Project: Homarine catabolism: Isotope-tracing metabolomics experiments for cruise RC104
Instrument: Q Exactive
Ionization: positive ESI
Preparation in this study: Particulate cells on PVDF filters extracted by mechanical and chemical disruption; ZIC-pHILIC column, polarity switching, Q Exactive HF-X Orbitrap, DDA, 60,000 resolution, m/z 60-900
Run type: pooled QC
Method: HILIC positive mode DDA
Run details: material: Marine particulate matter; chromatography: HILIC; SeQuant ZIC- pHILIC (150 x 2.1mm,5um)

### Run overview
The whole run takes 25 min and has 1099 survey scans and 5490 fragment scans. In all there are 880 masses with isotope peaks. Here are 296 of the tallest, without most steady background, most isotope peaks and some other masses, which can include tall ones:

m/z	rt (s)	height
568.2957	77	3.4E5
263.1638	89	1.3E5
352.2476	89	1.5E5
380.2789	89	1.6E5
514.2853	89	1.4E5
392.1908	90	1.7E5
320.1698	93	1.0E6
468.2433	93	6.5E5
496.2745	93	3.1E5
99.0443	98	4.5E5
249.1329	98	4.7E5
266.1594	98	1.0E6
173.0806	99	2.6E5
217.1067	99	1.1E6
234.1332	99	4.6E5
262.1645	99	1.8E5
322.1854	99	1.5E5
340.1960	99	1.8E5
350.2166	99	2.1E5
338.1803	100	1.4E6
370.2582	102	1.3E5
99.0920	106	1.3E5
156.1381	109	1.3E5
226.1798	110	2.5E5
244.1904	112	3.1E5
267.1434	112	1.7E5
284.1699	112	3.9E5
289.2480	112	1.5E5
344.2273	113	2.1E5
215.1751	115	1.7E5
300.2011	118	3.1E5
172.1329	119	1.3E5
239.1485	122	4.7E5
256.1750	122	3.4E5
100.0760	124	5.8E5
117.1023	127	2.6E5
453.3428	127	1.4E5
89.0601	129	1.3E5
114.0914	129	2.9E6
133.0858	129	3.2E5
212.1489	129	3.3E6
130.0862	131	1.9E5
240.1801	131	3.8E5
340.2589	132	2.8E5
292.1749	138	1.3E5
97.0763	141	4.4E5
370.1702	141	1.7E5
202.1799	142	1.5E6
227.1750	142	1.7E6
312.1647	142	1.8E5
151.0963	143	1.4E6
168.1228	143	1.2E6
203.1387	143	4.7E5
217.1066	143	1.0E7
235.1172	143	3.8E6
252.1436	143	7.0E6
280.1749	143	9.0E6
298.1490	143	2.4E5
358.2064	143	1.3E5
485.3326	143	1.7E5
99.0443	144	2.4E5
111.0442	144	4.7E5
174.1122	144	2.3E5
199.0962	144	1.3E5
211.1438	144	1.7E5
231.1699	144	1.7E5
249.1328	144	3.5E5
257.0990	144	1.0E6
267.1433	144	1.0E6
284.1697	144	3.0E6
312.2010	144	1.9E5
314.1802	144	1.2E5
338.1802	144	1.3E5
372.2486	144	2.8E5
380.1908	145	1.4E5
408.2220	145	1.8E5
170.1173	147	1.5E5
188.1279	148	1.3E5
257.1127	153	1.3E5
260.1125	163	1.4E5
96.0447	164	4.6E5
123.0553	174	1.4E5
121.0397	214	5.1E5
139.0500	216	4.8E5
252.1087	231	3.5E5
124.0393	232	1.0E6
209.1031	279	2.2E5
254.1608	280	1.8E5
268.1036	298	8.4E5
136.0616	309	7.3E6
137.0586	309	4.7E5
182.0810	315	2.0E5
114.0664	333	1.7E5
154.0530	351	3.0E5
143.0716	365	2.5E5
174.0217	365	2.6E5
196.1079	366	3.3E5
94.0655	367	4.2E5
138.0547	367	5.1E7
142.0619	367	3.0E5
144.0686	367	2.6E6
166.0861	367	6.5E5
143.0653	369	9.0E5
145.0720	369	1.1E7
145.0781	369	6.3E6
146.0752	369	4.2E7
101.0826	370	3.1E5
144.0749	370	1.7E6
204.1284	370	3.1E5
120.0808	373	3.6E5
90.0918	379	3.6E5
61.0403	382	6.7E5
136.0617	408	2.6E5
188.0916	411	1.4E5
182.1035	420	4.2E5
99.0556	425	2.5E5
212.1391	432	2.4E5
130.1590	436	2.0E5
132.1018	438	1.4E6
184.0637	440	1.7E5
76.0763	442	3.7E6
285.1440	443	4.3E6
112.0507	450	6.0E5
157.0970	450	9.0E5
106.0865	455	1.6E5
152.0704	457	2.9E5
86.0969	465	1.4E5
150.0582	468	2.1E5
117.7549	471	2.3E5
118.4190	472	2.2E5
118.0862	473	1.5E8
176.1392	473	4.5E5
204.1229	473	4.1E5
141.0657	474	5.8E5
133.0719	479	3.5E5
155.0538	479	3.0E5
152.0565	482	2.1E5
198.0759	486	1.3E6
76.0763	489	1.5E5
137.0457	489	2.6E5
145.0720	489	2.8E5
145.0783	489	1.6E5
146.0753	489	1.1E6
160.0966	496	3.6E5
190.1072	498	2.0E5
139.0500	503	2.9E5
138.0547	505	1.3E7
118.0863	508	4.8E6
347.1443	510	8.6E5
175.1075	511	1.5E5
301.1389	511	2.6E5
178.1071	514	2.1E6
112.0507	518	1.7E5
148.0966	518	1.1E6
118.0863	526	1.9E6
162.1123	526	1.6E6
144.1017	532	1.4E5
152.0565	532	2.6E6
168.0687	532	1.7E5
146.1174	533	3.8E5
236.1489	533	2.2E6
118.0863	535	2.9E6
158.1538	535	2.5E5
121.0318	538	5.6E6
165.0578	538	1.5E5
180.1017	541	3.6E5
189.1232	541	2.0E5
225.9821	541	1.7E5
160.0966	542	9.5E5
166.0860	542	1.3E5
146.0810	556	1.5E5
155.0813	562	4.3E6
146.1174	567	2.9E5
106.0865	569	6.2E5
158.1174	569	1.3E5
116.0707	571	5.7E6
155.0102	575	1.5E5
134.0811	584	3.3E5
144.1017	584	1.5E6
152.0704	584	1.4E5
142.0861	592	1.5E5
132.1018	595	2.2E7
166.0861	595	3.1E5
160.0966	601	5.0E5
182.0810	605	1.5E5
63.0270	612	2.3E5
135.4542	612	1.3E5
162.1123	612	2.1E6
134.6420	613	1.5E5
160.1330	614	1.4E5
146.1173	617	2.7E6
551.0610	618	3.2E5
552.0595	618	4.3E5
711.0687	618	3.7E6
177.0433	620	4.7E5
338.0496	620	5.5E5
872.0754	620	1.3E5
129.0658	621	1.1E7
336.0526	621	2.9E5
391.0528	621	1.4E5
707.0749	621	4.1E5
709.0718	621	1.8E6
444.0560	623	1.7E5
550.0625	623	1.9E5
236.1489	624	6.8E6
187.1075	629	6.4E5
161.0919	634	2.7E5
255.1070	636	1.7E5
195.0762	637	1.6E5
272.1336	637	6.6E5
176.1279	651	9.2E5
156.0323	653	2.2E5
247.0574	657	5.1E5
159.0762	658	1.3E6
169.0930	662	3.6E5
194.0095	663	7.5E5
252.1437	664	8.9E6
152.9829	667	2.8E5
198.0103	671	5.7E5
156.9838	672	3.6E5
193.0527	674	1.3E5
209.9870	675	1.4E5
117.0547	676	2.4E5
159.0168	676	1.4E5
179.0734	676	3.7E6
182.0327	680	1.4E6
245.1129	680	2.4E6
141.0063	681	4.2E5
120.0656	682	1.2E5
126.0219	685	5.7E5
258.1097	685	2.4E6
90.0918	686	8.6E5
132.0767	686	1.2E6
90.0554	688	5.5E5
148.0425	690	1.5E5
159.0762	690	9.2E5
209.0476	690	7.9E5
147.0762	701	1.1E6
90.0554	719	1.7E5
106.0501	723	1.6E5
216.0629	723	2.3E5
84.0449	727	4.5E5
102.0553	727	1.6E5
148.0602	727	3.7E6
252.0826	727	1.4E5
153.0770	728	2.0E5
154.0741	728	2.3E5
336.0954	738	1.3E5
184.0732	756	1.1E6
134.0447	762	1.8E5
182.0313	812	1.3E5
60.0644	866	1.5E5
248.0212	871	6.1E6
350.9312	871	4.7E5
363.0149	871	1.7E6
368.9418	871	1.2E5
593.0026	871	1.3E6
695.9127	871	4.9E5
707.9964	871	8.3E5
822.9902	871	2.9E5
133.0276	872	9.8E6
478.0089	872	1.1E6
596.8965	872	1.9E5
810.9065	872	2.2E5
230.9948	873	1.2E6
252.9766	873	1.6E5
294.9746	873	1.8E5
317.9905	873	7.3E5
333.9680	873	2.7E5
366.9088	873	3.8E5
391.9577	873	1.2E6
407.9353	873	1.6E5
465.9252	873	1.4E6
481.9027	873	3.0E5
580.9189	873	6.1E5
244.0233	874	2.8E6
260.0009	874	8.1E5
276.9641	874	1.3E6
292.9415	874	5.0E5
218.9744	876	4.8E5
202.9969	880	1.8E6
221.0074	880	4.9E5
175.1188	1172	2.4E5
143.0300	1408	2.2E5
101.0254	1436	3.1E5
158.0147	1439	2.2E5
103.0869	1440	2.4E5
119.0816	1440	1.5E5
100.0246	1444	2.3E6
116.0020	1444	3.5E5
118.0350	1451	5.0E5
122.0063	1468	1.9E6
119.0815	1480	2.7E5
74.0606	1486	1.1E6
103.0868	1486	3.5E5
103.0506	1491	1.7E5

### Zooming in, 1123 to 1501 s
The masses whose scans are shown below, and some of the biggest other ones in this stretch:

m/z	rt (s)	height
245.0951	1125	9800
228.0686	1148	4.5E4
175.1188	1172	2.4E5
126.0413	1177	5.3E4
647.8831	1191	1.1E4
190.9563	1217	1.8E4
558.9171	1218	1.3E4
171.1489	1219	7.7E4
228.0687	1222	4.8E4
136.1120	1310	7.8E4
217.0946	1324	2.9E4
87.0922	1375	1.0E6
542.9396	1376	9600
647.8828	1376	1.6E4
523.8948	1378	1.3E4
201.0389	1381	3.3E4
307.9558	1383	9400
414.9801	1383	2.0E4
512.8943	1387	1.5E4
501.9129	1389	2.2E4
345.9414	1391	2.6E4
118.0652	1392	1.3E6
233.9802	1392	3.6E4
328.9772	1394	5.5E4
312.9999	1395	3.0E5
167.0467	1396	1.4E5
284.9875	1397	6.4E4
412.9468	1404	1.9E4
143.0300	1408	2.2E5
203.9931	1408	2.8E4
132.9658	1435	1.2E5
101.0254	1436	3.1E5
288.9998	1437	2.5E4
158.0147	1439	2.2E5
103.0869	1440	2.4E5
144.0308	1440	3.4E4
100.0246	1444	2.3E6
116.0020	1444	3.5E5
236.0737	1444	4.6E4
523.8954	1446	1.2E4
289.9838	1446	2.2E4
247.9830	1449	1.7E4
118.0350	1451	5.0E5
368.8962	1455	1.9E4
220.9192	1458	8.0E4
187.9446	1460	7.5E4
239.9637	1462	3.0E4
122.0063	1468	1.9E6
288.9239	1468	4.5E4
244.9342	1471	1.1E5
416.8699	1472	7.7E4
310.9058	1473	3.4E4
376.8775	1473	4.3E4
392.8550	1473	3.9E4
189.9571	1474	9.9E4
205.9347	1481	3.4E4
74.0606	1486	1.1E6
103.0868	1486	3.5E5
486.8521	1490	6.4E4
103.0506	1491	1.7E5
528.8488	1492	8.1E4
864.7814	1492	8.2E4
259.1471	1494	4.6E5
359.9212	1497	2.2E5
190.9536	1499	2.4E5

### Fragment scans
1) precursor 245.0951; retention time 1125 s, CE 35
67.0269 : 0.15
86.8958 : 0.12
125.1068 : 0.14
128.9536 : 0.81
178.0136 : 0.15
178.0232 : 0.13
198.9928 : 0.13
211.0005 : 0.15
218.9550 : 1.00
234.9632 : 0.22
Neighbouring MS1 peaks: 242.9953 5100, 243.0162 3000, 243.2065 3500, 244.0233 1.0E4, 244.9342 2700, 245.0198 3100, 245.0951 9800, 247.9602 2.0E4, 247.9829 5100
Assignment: The ion is C10H17N2O3S+. Another ion of the same compound would help confirm this. Some main peaks are unassigned, so the spectrum may be mixed.

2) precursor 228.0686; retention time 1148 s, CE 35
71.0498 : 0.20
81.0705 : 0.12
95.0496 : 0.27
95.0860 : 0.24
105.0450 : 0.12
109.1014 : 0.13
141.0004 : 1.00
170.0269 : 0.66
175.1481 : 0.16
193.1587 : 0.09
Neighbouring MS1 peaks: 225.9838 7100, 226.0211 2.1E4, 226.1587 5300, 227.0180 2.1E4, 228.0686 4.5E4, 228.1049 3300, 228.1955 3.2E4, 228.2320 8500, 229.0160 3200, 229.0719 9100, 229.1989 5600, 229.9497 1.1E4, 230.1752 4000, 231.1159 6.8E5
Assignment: C10H14NO3S+; most likely C10H13NO3S as [M+H]+. No structure assigned.
Annotated peaks:
170.0269: C7H8NO2S+ (loss of C3H6O)
141.0004: C6H5O2S+ (loss of C4H9NO)
109.1014: C8H13+ (loss of C2HNO3S)
95.0860: C7H11+ (loss of C3H3NO3S)
95.0496: C6H7O+ (loss of C4H7NO2S)
81.0705: C6H9+ (loss of C4H5NO3S)
71.0498: C4H7O+ (loss of C6H7NO2S)
Candidates for C10H13NO3S [M+H]+, with the chance of each:
0.16 N-(3-oxobutyl)benzenesulfonamide, CC(=O)CCNS(=O)(=O)c1ccccc1
0.84 something else

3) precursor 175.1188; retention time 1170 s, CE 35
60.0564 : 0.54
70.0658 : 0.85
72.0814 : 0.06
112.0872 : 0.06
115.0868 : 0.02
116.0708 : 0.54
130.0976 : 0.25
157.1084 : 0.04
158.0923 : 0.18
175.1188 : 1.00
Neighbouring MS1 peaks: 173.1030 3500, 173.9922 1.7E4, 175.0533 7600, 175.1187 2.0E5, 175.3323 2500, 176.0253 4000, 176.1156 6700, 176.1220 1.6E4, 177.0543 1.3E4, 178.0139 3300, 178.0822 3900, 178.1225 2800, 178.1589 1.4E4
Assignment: Level 2: Arginine | C6H14N4O2 | [M+H]+ | N=C(N)NCCCC(N)C(=O)O.
Annotated peaks:
175.1188: C6H15N4O2+ (precursor)
158.0923: C6H12N3O2+ (loss of NH3)
157.1084: C6H13N4O+ (loss of H2O)
130.0976: C5H12N3O+ (loss of CH3NO)
116.0708: C5H10NO2+ from *CCCC(N)C(=O)O
115.0868: C5H11N2O+ (loss of CH4N2O)
112.0872: C5H10N3+ (loss of CH5NO2)
72.0814: C4H10N+ (loss of C2H5N3O2)
70.0658: C4H8N+ (loss of C2H7N3O2)

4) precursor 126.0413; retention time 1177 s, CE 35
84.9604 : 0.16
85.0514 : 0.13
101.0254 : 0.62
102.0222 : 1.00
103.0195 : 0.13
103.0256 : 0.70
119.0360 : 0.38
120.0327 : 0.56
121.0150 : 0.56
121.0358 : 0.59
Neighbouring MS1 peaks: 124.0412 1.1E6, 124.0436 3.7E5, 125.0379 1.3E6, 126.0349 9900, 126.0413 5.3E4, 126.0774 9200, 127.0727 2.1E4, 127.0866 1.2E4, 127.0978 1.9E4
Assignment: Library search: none. No formula scored well.

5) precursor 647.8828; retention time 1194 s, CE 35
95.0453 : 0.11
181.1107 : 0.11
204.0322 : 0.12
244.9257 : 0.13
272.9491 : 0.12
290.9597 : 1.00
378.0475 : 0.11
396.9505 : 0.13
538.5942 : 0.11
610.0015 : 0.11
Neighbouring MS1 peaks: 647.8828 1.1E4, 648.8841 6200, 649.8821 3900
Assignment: Likely inorganic or metal-containing ion. A better scan would help confirm this.

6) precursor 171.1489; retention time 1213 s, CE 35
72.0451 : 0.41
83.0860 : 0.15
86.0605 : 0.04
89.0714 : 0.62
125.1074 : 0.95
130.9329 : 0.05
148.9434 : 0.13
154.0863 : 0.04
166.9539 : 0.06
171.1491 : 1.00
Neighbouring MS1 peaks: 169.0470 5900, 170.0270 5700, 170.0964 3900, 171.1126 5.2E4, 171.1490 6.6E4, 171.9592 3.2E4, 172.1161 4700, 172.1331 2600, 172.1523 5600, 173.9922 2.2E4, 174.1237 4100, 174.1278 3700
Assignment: C9H19N2O+; most likely C9H18N2O as [M+H]+. No structure assigned.
Annotated peaks:
171.1491: C9H19N2O+ (precursor)
125.1074: C7H13N2+ (loss of C2H6O)
89.0714: C3H9N2O+ (loss of C6H10)
86.0605: C4H8NO+ (loss of C5H11N)
83.0860: C6H11+ (loss of C3H8N2O)
72.0451: C3H6NO+ (loss of C6H13N)

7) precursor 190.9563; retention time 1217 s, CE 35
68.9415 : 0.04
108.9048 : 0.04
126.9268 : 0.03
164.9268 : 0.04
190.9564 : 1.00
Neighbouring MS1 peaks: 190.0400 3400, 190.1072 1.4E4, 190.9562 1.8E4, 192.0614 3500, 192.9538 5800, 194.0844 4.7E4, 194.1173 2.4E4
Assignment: Likely inorganic or metal-containing ion.

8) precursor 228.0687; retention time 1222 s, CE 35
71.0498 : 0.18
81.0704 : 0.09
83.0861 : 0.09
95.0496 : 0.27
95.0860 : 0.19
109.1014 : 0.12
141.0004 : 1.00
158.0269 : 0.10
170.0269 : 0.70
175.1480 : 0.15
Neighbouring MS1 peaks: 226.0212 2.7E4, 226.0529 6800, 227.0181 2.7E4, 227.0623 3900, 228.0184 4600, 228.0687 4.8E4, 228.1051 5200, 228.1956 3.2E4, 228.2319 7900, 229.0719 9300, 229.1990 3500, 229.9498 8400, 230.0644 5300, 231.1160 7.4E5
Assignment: C10H14NO3S+; most likely C10H13NO3S as [M+H]+. No structure assigned.
Annotated peaks:
170.0269: C7H8NO2S+ (loss of C3H6O)
158.0269: C6H8NO2S+ (loss of C4H6O)
141.0004: C6H5O2S+ (loss of C4H9NO)
109.1014: C8H13+ (loss of C2HNO3S)
95.0860: C7H11+ (loss of C3H3NO3S)
95.0496: C6H7O+ (loss of C4H7NO2S)
83.0861: C6H11+ (loss of C4H3NO3S)
81.0704: C6H9+ (loss of C4H5NO3S)
71.0498: C4H7O+ (loss of C6H7NO2S)
Candidates for C10H13NO3S [M+H]+, with the chance of each:
0.16 N-(3-oxobutyl)benzenesulfonamide, CC(=O)CCNS(=O)(=O)c1ccccc1
0.84 something else

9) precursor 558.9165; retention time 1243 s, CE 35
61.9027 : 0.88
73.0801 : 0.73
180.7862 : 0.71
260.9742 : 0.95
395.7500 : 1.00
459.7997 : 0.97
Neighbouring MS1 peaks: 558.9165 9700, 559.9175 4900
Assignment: Likely inorganic or metal-containing ion.

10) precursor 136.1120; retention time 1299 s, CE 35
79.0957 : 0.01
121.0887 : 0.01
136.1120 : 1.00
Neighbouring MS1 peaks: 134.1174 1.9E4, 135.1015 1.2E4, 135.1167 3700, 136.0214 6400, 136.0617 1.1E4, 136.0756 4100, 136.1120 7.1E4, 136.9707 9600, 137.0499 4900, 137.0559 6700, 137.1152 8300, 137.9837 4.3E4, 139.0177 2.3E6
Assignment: The ion is C9H14N+. A better scan would help confirm this.
Annotated peaks:
136.1120: C9H14N+ (precursor)
121.0887: C8H11N+•

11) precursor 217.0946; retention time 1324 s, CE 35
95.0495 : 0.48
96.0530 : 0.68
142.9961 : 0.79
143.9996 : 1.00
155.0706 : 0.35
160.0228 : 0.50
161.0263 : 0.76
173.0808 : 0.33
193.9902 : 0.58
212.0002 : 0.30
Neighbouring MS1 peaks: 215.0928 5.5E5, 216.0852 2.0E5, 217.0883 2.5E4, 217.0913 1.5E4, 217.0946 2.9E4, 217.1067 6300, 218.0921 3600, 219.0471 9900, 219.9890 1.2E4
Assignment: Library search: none. No formula scored well. By mass alone: 155.0706 C8H11O3+, 95.0495 C6H7O+. The spectrum may be mixed.

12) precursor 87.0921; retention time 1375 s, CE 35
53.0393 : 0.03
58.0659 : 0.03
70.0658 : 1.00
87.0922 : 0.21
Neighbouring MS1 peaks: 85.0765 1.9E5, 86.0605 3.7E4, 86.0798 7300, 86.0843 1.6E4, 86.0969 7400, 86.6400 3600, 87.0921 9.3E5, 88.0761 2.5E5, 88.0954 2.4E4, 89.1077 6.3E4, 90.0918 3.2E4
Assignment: C4H11N2+; most likely C4H10N2 as [M+H]+. No structure assigned.
Annotated peaks:
87.0922: C4H11N2+ (precursor)
70.0658: C4H8N+ (loss of NH3)
Candidates for C4H10N2 [M+H]+, with the chance of each:
0.11 2-methylprop-1-ene-1,1-diamine, CC(C)=C(N)N
0.04 1-imino-2-methylpropan-2-amine, CC(C)(N)C=N
0.04 but-3-ene-1,1-diamine, C=CCC(N)N
0.04 2-(methylideneamino)propan-2-amine, C=NC(C)(C)N
0.03 pyrrolidin-3-amine, NC1CCNC1
0.74 something else

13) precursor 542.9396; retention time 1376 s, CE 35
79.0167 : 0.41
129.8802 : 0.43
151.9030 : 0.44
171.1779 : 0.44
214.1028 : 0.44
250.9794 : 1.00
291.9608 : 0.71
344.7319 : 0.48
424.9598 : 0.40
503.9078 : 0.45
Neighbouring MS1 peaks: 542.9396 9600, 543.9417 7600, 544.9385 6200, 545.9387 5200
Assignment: Likely inorganic or metal-containing ion.

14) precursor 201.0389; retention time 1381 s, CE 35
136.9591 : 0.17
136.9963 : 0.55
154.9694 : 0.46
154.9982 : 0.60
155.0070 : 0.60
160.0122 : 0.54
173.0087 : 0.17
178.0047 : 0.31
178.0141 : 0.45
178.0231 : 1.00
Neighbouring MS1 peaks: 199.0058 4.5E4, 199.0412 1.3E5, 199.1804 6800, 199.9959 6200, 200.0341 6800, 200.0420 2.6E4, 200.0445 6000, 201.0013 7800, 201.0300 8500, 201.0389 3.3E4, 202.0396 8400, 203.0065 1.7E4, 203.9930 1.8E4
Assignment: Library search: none. No formula scored well. Mass differences fit C2H4 to 173.0087, C2H6O to 154.9982. By mass alone: 173.0087 C6H5O6+.

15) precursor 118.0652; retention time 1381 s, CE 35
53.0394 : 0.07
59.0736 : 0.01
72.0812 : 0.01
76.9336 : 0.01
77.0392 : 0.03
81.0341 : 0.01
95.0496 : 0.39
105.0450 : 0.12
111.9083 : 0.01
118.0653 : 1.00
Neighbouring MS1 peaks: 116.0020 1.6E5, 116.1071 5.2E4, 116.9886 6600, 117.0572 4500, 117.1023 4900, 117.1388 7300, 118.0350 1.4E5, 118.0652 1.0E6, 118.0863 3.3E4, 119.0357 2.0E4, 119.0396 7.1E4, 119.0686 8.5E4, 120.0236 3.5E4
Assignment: Best ion formula, uncertain: C8H8N+.

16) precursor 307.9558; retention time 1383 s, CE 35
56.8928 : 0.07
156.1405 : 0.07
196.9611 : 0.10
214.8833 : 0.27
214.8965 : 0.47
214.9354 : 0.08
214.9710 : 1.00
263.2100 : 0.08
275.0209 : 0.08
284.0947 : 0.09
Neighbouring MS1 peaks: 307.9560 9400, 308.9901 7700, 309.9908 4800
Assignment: Likely inorganic or metal-containing ion.

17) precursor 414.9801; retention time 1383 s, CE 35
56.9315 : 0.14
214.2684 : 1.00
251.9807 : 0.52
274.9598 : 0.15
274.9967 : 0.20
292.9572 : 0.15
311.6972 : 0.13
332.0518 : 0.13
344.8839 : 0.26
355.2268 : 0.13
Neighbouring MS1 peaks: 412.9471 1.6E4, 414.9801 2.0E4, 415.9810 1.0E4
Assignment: Likely inorganic or metal-containing ion. A better scan would help confirm this.

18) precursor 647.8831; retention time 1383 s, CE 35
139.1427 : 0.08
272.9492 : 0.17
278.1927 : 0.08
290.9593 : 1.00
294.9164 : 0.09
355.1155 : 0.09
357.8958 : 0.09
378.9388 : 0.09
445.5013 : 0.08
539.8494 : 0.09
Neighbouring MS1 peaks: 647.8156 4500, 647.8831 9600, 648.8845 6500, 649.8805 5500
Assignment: Likely inorganic or metal-containing ion. A better scan would help confirm this.

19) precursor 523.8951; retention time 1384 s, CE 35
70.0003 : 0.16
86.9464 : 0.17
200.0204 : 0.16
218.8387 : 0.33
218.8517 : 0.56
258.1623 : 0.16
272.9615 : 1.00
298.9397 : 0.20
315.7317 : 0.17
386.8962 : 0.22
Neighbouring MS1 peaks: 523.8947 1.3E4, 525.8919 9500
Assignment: Likely inorganic or metal-containing ion.

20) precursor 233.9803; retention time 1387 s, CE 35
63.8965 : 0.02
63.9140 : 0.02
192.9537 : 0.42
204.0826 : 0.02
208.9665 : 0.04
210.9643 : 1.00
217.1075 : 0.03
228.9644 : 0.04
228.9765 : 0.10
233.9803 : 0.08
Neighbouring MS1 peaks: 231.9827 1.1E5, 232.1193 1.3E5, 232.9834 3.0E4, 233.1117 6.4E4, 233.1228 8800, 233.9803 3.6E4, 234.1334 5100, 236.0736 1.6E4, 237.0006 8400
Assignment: Likely inorganic or metal-containing ion.

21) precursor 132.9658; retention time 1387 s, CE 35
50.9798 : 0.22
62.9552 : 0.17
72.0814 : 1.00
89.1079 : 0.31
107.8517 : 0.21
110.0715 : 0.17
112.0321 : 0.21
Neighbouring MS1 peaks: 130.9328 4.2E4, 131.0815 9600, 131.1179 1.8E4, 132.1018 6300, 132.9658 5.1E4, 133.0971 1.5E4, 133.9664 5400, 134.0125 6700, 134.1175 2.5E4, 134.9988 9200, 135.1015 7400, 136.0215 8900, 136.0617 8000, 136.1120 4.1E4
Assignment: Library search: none. No formula scored well.

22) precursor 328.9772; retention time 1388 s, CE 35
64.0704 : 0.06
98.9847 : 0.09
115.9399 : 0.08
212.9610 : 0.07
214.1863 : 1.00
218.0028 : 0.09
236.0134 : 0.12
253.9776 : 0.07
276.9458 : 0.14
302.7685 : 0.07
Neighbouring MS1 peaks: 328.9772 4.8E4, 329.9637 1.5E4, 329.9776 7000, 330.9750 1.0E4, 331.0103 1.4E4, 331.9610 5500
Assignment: Likely inorganic or metal-containing ion. A better scan would help confirm this.

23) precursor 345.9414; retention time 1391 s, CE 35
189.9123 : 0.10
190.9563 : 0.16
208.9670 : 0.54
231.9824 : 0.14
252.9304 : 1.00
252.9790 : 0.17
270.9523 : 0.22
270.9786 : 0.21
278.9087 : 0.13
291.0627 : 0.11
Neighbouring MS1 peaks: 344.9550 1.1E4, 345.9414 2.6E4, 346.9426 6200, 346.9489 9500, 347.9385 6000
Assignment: Likely inorganic or metal-containing ion.

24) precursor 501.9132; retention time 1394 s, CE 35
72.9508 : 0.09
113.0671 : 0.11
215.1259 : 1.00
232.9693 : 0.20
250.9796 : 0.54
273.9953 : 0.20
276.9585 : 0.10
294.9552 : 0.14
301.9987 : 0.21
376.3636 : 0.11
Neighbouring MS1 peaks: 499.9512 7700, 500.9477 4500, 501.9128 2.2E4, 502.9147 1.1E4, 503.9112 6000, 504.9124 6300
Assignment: Likely inorganic or metal-containing ion. A better scan would help confirm this.

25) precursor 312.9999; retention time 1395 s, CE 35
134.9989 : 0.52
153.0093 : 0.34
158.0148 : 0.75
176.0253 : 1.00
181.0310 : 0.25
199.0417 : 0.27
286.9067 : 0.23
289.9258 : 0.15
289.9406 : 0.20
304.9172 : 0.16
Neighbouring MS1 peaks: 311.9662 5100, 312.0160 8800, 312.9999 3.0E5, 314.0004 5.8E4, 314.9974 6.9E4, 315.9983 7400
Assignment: Likely inorganic or metal-containing ion. A better scan would help confirm this.

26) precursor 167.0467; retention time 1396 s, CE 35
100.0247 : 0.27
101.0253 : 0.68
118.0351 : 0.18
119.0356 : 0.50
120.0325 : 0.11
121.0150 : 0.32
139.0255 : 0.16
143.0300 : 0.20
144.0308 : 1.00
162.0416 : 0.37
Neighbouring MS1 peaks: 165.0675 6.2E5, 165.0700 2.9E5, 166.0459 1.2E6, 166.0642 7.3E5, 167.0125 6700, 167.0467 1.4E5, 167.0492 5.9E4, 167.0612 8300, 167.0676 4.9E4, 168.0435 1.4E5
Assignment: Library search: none. No formula scored well.

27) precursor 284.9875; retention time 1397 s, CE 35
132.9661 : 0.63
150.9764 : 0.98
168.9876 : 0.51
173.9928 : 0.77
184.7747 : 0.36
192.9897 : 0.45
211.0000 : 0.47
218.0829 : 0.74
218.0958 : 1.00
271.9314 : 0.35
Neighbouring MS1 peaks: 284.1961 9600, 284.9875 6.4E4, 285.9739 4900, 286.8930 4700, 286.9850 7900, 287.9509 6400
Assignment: Likely inorganic or metal-containing ion. A better scan would help confirm this.

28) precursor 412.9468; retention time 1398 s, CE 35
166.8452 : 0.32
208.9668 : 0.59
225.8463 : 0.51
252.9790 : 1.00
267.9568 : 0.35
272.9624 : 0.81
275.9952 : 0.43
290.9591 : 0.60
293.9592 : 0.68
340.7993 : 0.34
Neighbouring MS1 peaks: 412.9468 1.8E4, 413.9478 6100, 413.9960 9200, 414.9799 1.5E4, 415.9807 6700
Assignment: Likely inorganic or metal-containing ion.

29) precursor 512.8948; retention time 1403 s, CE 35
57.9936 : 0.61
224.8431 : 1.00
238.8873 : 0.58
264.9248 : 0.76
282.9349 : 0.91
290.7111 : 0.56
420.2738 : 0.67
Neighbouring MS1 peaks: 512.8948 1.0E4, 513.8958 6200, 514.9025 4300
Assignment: Likely inorganic or metal-containing ion.

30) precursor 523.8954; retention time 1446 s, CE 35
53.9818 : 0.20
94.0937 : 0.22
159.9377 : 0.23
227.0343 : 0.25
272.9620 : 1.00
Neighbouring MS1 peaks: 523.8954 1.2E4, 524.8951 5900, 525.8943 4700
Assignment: Likely inorganic or metal-containing ion.

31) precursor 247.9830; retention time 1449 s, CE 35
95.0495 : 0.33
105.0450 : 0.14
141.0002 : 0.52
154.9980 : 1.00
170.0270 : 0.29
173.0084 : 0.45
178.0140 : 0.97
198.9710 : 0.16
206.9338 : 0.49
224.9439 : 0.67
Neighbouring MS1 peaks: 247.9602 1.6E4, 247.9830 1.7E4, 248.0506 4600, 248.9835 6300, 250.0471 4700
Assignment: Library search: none. No formula scored well. By mass alone: 173.0084 C6H5O6+. The spectrum may be mixed.

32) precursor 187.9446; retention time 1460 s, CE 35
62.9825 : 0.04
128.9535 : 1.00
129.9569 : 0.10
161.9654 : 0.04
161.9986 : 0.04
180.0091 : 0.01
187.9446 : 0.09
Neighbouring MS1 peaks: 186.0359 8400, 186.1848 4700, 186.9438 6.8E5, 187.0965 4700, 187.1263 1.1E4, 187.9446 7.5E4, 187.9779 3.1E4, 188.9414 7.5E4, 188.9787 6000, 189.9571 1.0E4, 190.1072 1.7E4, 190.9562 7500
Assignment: Likely inorganic or metal-containing ion.

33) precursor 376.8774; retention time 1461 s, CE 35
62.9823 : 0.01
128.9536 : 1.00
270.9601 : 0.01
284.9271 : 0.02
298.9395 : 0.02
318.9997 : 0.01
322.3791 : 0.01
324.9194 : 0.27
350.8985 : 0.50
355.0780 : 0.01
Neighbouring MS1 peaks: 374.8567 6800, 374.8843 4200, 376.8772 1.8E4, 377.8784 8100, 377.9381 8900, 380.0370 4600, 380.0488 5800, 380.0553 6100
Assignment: Likely inorganic or metal-containing ion.

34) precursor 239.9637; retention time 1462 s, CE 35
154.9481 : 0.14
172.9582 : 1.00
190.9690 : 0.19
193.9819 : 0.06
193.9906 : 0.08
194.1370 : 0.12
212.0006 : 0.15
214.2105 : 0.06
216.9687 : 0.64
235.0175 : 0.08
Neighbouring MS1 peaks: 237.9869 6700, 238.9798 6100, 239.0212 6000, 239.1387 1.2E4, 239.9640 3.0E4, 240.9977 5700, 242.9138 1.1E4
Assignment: Likely inorganic or metal-containing ion.

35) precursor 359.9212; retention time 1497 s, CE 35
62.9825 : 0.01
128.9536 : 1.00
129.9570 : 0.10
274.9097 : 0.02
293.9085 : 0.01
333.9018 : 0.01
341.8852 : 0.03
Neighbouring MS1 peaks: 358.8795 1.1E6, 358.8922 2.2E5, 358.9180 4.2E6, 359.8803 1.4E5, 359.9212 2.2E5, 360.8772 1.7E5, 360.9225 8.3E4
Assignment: Likely inorganic or metal-containing ion.

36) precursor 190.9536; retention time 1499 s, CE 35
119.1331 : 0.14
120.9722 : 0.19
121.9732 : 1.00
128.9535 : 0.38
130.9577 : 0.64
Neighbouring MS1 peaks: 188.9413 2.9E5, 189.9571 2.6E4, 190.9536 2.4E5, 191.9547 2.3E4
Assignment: Likely inorganic or metal-containing ion.

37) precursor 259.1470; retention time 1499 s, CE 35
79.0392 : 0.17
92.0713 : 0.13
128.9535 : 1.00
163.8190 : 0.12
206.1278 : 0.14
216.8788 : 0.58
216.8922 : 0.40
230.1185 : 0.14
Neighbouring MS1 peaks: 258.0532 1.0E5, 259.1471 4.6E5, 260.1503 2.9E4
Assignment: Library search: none. No formula scored well. By mass alone: 92.0713 C3H10NO2+.

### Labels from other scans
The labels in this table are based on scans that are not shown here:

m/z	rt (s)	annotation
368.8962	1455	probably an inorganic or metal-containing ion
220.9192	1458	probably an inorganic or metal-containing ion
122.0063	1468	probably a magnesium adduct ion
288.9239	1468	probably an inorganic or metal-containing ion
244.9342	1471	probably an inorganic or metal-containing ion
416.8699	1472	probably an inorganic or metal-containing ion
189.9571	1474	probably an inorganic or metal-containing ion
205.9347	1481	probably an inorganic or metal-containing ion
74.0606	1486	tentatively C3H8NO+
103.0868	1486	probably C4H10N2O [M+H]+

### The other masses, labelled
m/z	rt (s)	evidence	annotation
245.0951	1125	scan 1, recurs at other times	probably C10H17N2O3S+ (the spectrum may be mixed) (perhaps background, or a peak's tail)
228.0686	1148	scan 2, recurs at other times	probably C10H13NO3S [M+H]+ (perhaps background, or a peak's tail)
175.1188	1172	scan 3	putatively Arginine, C6H14N4O2 [M+H]+
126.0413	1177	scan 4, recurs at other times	unknown (perhaps background, or a peak's tail)
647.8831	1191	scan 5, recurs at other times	probably an inorganic or metal-containing ion (perhaps background, or a peak's tail)
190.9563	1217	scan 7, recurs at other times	probably an inorganic or metal-containing ion (perhaps background, or a peak's tail)
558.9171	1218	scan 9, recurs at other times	probably an inorganic or metal-containing ion (perhaps background, or a peak's tail)
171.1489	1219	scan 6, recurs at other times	probably C9H18N2O [M+H]+ (perhaps background, or a peak's tail)
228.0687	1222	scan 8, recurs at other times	probably C10H13NO3S [M+H]+ (perhaps background, or a peak's tail)
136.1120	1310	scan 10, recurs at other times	probably C9H14N+ (perhaps background, or a peak's tail)
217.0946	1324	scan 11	unknown
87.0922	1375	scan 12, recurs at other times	probably C4H10N2 [M+H]+ (perhaps background, or a peak's tail)
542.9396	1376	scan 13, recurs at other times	probably an inorganic or metal-containing ion (perhaps background, or a peak's tail)
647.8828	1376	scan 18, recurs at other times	probably an inorganic or metal-containing ion (perhaps background, or a peak's tail)
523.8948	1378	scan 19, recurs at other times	probably an inorganic or metal-containing ion (perhaps background, or a peak's tail)
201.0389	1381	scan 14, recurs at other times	unknown (perhaps background, or a peak's tail)
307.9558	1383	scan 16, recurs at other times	probably an inorganic or metal-containing ion (perhaps background, or a peak's tail)
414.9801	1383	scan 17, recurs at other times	probably an inorganic or metal-containing ion (perhaps background, or a peak's tail)
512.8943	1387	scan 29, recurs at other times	probably an inorganic or metal-containing ion (perhaps background, or a peak's tail)
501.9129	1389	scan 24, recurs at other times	probably an inorganic or metal-containing ion (perhaps background, or a peak's tail)
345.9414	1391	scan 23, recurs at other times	probably an inorganic or metal-containing ion (perhaps background, or a peak's tail)
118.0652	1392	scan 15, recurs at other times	tentatively C8H8N+ (perhaps background, or a peak's tail)
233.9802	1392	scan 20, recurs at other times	probably an inorganic or metal-containing ion (perhaps background, or a peak's tail)
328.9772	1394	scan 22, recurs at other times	probably an inorganic or metal-containing ion (perhaps background, or a peak's tail)
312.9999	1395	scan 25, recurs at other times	probably an inorganic or metal-containing ion (perhaps background, or a peak's tail)
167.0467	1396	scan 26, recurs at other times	unknown (perhaps background, or a peak's tail)
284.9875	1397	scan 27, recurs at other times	probably an inorganic or metal-containing ion (perhaps background, or a peak's tail)
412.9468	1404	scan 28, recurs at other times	probably an inorganic or metal-containing ion (perhaps background, or a peak's tail)
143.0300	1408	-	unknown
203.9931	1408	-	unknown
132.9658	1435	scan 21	unknown
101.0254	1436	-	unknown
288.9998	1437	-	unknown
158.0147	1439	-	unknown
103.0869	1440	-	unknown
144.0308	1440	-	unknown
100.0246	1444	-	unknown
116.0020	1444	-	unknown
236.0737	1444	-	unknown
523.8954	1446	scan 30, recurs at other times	probably an inorganic or metal-containing ion (perhaps background, or a peak's tail)
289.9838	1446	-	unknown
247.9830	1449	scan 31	unknown
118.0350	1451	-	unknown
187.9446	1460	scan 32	probably an inorganic or metal-containing ion
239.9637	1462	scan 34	probably an inorganic or metal-containing ion
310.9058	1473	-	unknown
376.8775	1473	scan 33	probably an inorganic or metal-containing ion
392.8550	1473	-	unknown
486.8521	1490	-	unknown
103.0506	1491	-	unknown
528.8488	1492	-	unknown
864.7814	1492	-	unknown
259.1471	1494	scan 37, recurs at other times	unknown (perhaps background, or a peak's tail)
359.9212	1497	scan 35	probably an inorganic or metal-containing ion
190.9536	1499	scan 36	probably an inorganic or metal-containing ion